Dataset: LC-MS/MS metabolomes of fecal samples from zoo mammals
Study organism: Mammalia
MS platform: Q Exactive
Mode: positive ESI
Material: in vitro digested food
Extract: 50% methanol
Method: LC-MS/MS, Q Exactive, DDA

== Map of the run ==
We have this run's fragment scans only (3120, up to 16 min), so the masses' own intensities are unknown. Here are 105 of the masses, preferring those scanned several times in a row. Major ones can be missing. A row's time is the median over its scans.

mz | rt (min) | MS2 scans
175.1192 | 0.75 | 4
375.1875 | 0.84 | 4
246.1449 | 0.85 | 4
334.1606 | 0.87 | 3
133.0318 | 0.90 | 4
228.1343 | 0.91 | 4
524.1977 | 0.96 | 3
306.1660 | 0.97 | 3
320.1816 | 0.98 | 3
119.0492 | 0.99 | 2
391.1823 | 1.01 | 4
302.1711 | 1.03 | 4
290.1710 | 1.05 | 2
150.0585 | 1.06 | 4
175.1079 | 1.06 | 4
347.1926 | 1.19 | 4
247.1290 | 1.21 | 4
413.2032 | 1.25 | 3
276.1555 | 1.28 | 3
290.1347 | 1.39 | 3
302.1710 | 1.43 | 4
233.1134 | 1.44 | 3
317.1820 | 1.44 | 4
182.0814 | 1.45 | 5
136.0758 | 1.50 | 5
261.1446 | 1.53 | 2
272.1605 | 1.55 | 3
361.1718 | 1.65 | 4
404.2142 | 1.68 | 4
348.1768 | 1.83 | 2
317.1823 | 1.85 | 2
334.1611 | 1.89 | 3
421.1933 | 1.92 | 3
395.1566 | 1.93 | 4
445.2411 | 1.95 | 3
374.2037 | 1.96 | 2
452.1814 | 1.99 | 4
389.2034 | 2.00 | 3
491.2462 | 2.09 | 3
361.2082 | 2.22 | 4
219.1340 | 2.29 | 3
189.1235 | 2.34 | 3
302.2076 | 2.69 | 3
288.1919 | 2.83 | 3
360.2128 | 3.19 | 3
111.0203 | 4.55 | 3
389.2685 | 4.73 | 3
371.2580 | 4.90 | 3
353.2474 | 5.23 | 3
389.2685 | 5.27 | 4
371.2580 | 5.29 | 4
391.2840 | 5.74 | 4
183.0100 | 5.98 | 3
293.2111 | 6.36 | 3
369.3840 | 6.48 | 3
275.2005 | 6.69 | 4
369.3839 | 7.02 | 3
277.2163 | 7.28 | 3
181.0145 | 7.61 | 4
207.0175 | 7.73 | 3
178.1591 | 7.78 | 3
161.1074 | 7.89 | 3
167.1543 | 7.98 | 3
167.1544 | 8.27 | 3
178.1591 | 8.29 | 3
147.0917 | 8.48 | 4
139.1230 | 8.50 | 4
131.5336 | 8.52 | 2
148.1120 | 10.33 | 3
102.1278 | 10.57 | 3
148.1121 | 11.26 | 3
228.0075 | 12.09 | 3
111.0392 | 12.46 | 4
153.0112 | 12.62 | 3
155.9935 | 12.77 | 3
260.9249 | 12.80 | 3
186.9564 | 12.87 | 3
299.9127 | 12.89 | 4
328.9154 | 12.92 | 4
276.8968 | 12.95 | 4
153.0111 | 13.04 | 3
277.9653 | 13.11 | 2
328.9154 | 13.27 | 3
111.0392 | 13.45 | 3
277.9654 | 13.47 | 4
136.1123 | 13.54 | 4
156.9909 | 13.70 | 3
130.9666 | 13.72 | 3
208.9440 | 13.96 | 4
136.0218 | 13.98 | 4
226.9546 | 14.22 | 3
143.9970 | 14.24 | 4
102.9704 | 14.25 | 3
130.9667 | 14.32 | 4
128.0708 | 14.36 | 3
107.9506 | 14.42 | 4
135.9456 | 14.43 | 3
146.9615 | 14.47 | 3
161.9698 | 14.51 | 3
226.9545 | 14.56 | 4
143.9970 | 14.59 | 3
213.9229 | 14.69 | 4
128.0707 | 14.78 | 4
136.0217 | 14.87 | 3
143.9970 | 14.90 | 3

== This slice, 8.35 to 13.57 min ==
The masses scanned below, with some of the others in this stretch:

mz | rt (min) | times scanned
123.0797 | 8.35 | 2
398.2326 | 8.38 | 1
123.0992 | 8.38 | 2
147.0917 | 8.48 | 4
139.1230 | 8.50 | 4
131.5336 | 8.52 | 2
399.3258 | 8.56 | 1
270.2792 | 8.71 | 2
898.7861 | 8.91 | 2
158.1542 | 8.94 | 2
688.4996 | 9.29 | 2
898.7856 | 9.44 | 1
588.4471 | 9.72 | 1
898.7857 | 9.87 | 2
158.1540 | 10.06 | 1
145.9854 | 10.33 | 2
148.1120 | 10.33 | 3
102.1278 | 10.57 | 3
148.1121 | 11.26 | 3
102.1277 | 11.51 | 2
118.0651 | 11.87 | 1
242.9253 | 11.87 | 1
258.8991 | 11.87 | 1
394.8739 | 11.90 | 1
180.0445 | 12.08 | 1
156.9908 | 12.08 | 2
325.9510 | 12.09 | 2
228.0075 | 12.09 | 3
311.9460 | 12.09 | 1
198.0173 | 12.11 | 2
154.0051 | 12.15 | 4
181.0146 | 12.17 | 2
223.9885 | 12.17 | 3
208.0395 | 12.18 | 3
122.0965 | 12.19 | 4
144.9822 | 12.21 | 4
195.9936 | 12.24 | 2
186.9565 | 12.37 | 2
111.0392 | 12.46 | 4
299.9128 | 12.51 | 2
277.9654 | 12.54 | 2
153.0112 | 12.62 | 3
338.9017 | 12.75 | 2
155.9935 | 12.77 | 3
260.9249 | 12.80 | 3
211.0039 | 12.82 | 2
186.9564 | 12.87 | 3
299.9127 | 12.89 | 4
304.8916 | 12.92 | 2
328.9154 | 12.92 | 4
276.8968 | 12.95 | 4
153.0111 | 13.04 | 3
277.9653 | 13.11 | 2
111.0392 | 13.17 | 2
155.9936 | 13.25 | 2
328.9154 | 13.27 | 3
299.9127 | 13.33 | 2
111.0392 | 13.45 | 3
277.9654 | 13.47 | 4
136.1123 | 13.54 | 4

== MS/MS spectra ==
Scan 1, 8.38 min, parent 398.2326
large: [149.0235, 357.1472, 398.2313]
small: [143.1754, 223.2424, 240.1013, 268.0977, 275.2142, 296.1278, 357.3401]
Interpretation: Assigned product ions: 296.1278 C18H18NO3+, 268.0977 C16H14NO3+, 240.1013 C15H14NO2+, 149.0235 C8H5O3+. The ion is C24H32NO4+. (p = 1.00) Likely class: Benzene and substituted derivatives.

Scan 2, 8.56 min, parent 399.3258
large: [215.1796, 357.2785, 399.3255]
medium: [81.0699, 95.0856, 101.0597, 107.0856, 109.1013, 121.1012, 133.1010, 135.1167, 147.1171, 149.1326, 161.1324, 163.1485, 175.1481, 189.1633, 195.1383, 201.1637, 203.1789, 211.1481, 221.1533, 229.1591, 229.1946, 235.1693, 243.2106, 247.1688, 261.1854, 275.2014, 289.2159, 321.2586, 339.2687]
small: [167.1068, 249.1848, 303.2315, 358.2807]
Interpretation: Assigned ions: 357.2785 C24H37O2+, 221.1533 C14H21O2+, 215.1796 C16H23+, 135.1167 C10H15+. Likely formula C27H46O4 ([M+H-2H2O]+, ion C27H43O2+). (p = 0.77). Likely class: Steroids and steroid derivatives.
Possible structures for C27H46O4 [M+H-2H2O]+ (probability):
- CC(C)OC(=O)CCC(C)C1CCC2C3CCC4CC(O)CCC4(C)C3CC(O)C12C (in silico) (7%)
- CCCOC(=O)CCC(C)C1CCC2C3CCC4CC(O)CCC4(C)C3CC(O)C12C (7%)
- CC(C)OC1CCC2(C)C(C1)CC(O)C1C2CCC2(C)C(C(C)CCC(=O)O)CCC12 (5%)
- CC(C)OC1CC2CC(O)CCC2(C)C2CCC3(C)C(C(C)CCC(=O)O)CCC3C12 (3%)
- not listed (78%)

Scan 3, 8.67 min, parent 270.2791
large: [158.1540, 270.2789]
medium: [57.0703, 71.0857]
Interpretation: Fragment formulas: 158.1540 C9H20NO+, 71.0857 C5H11+, 57.0703 C4H9+. Likely formula C17H35NO ([M+H]+, ion C17H36NO+). (p = 0.97).
Possible structures for C17H35NO [M+H]+ (probability):
- N,N-bis(2-ethylhexyl)formamide, CCCCC(CC)CN(C=O)CC(CC)CCCC (28%)
- N,N-dioctylformamide, CCCCCCCCN(C=O)CCCCCCCC (6%)
- N-octylnonanamide, CCCCCCCCNC(=O)CCCCCCCC (4%)
- not listed (62%)

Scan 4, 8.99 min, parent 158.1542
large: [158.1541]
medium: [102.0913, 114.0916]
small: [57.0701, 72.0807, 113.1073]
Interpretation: Fragments: 114.0916 C6H12NO+, 102.0913 C5H12NO+. Likely formula C9H19NO ([M+H]+, ion C9H20NO+). (p = 0.92)

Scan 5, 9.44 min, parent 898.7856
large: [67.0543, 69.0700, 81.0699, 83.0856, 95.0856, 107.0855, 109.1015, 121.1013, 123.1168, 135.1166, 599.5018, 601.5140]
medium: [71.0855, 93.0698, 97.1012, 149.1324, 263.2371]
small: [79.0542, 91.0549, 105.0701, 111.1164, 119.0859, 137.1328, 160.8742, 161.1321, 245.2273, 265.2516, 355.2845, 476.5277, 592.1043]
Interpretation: Peaks explained: 95.0856 C7H11+, 81.0699 C6H9+. Tentative composition C57H104NO6+.

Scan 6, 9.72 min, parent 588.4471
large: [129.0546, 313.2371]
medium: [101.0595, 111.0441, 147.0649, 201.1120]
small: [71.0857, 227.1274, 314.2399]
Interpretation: Peaks explained: 313.2371 C18H33O4+, 201.1120 C10H17O4+, 129.0546 C6H9O3+, 111.0441 C6H7O2+. Likely formula C32H58O8 ([M+NH4]+, ion C32H62NO8+). (p = 0.98)

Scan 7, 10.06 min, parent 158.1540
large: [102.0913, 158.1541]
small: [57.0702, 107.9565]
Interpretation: Fragment formulas: 102.0913 C5H12NO+, 57.0702 C4H9+. Likely formula C9H19NO ([M+H]+, ion C9H20NO+). (p = 0.92).
Possible structures for C9H19NO [M+H]+ (probability):
- N-tert-butyl-2,2-dimethylpropanamide, CC(C)(C)NC(=O)C(C)(C)C (11%)
- 3-(tert-butylamino)pentan-2-one, CCC(NC(C)(C)C)C(C)=O (5%)
- 1-(tert-butylamino)pentan-2-one, CCCC(=O)CNC(C)(C)C (4%)
- not listed (80%)

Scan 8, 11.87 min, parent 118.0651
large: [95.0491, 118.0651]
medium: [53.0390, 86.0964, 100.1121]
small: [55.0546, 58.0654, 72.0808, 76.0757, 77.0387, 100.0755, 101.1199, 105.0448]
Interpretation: Assigned product ions: 77.0387 C6H5+, 53.0390 C4H5+. The ion is C8H8N+.

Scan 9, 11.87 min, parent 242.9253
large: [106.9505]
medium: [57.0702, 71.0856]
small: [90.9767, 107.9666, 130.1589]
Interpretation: Reads as salt cluster ion (C3HO4F3Na2K+). (p = 0.97)

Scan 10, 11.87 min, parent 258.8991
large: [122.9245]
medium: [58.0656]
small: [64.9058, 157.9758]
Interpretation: Likely inorganic or metal-containing ion. (p = 0.65)

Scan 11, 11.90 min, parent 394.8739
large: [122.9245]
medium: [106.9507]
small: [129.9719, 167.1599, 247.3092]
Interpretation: Likely inorganic or metal-containing ion. (p = 0.65)

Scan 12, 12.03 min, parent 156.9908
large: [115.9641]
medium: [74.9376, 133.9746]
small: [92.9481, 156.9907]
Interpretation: Likely inorganic or metal-containing ion. (p = 0.80)

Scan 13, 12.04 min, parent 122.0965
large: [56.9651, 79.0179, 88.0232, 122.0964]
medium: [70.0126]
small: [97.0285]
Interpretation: Tentative composition C8H12N+. This spectrum alone may not be enough to confirm it. Much of the strong signal is not assigned to this ion.

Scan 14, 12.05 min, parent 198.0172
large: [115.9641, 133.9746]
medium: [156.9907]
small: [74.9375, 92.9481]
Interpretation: Likely inorganic or metal-containing ion. (p = 0.80)

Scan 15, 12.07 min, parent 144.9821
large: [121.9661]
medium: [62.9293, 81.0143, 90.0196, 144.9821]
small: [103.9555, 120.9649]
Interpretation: Likely inorganic or metal-containing ion. (p = 0.80)

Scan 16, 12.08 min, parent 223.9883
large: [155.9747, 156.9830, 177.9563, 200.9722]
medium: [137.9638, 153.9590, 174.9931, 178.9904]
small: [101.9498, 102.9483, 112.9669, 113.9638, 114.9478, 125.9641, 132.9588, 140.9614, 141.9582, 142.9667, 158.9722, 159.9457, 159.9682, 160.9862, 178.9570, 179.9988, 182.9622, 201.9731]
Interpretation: Likely inorganic or metal-containing ion. (p = 0.80)

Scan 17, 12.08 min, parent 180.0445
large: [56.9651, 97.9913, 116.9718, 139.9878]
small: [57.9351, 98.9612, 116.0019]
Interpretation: Likely inorganic or metal-containing ion. (p = 0.80)

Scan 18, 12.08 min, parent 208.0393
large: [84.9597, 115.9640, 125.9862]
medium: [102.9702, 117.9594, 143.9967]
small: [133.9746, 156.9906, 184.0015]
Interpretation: Reads as calcium adduct ion (CaC7H10N3O2+). A better scan would help confirm this. (p = 0.79)

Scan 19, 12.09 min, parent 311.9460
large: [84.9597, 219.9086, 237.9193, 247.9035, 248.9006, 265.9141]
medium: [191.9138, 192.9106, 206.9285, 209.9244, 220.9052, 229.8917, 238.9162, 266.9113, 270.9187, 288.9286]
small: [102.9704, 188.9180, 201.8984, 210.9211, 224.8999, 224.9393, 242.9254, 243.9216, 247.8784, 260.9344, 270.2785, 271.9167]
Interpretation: Likely inorganic or metal-containing ion. (p = 0.80)

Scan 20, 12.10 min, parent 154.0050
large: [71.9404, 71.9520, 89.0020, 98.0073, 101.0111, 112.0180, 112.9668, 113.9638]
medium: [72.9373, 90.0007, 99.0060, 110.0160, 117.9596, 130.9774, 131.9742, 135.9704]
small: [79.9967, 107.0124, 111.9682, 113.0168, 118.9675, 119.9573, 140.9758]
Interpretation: Likely inorganic or metal-containing ion. A better scan would help confirm this. (p = 0.78)

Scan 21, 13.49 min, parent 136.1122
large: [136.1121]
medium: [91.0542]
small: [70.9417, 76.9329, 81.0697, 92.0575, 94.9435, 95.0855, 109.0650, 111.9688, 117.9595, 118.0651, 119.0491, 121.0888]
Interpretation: The ion is C9H14N+. (p = 0.99) Likely class: Benzene and substituted derivatives.

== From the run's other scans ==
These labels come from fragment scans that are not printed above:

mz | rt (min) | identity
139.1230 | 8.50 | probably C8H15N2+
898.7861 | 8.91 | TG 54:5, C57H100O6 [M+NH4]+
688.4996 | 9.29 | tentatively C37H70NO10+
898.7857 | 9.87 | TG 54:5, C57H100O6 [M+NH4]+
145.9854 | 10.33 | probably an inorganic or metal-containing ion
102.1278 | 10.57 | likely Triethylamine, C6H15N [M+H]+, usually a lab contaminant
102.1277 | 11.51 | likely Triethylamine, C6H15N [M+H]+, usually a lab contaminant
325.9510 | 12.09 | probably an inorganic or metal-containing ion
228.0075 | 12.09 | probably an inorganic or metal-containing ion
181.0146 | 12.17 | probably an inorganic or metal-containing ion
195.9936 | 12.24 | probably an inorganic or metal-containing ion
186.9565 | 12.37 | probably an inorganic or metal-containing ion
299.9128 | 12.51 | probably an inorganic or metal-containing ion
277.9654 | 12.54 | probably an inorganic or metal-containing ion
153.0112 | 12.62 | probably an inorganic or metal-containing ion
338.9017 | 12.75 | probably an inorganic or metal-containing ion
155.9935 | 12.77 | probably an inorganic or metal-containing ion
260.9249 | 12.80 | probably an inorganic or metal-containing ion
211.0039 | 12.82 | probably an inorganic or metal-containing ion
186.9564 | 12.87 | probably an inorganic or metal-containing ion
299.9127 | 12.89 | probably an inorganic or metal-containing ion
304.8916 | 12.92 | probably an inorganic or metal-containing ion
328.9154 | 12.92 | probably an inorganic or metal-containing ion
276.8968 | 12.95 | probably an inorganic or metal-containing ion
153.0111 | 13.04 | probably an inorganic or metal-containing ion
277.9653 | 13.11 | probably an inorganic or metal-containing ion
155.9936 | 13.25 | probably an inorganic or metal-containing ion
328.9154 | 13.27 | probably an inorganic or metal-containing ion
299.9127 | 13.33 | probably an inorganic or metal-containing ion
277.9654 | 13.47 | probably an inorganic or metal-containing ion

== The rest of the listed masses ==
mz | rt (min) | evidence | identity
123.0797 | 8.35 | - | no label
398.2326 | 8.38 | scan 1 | C24H32NO4+
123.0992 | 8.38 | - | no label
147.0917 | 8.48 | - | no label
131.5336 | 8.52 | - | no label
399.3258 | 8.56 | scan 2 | probably C27H46O4 [M+H-2H2O]+
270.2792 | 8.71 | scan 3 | probably C17H35NO [M+H]+
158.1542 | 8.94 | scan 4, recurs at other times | probably C9H19NO [M+H]+ (perhaps background, or a peak's tail)
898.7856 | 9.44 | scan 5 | tentatively C57H104NO6+
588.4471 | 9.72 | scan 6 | probably C32H58O8 [M+NH4]+
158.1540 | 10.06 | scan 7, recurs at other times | probably C9H19NO [M+H]+ (perhaps background, or a peak's tail)
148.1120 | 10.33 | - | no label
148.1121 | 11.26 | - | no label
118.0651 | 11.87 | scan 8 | probably C8H8N+
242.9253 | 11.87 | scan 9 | probably a salt cluster ion
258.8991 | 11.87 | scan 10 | probably an inorganic or metal-containing ion
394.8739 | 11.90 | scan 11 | probably an inorganic or metal-containing ion
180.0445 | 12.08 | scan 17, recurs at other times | probably an inorganic or metal-containing ion (perhaps background, or a peak's tail)
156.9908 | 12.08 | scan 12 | probably an inorganic or metal-containing ion
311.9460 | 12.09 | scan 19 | probably an inorganic or metal-containing ion
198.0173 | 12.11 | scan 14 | probably an inorganic or metal-containing ion
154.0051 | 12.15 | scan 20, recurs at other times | probably an inorganic or metal-containing ion (perhaps background, or a peak's tail)
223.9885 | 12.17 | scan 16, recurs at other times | probably an inorganic or metal-containing ion (perhaps background, or a peak's tail)
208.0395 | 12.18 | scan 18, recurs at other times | probably a calcium adduct ion (perhaps background, or a peak's tail)
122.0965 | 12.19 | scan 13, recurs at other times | tentatively C8H12N+ (the spectrum may be mixed) (perhaps background, or a peak's tail)
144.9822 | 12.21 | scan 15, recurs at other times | probably an inorganic or metal-containing ion (perhaps background, or a peak's tail)
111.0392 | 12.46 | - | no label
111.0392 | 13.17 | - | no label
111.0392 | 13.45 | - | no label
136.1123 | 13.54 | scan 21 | C9H14N+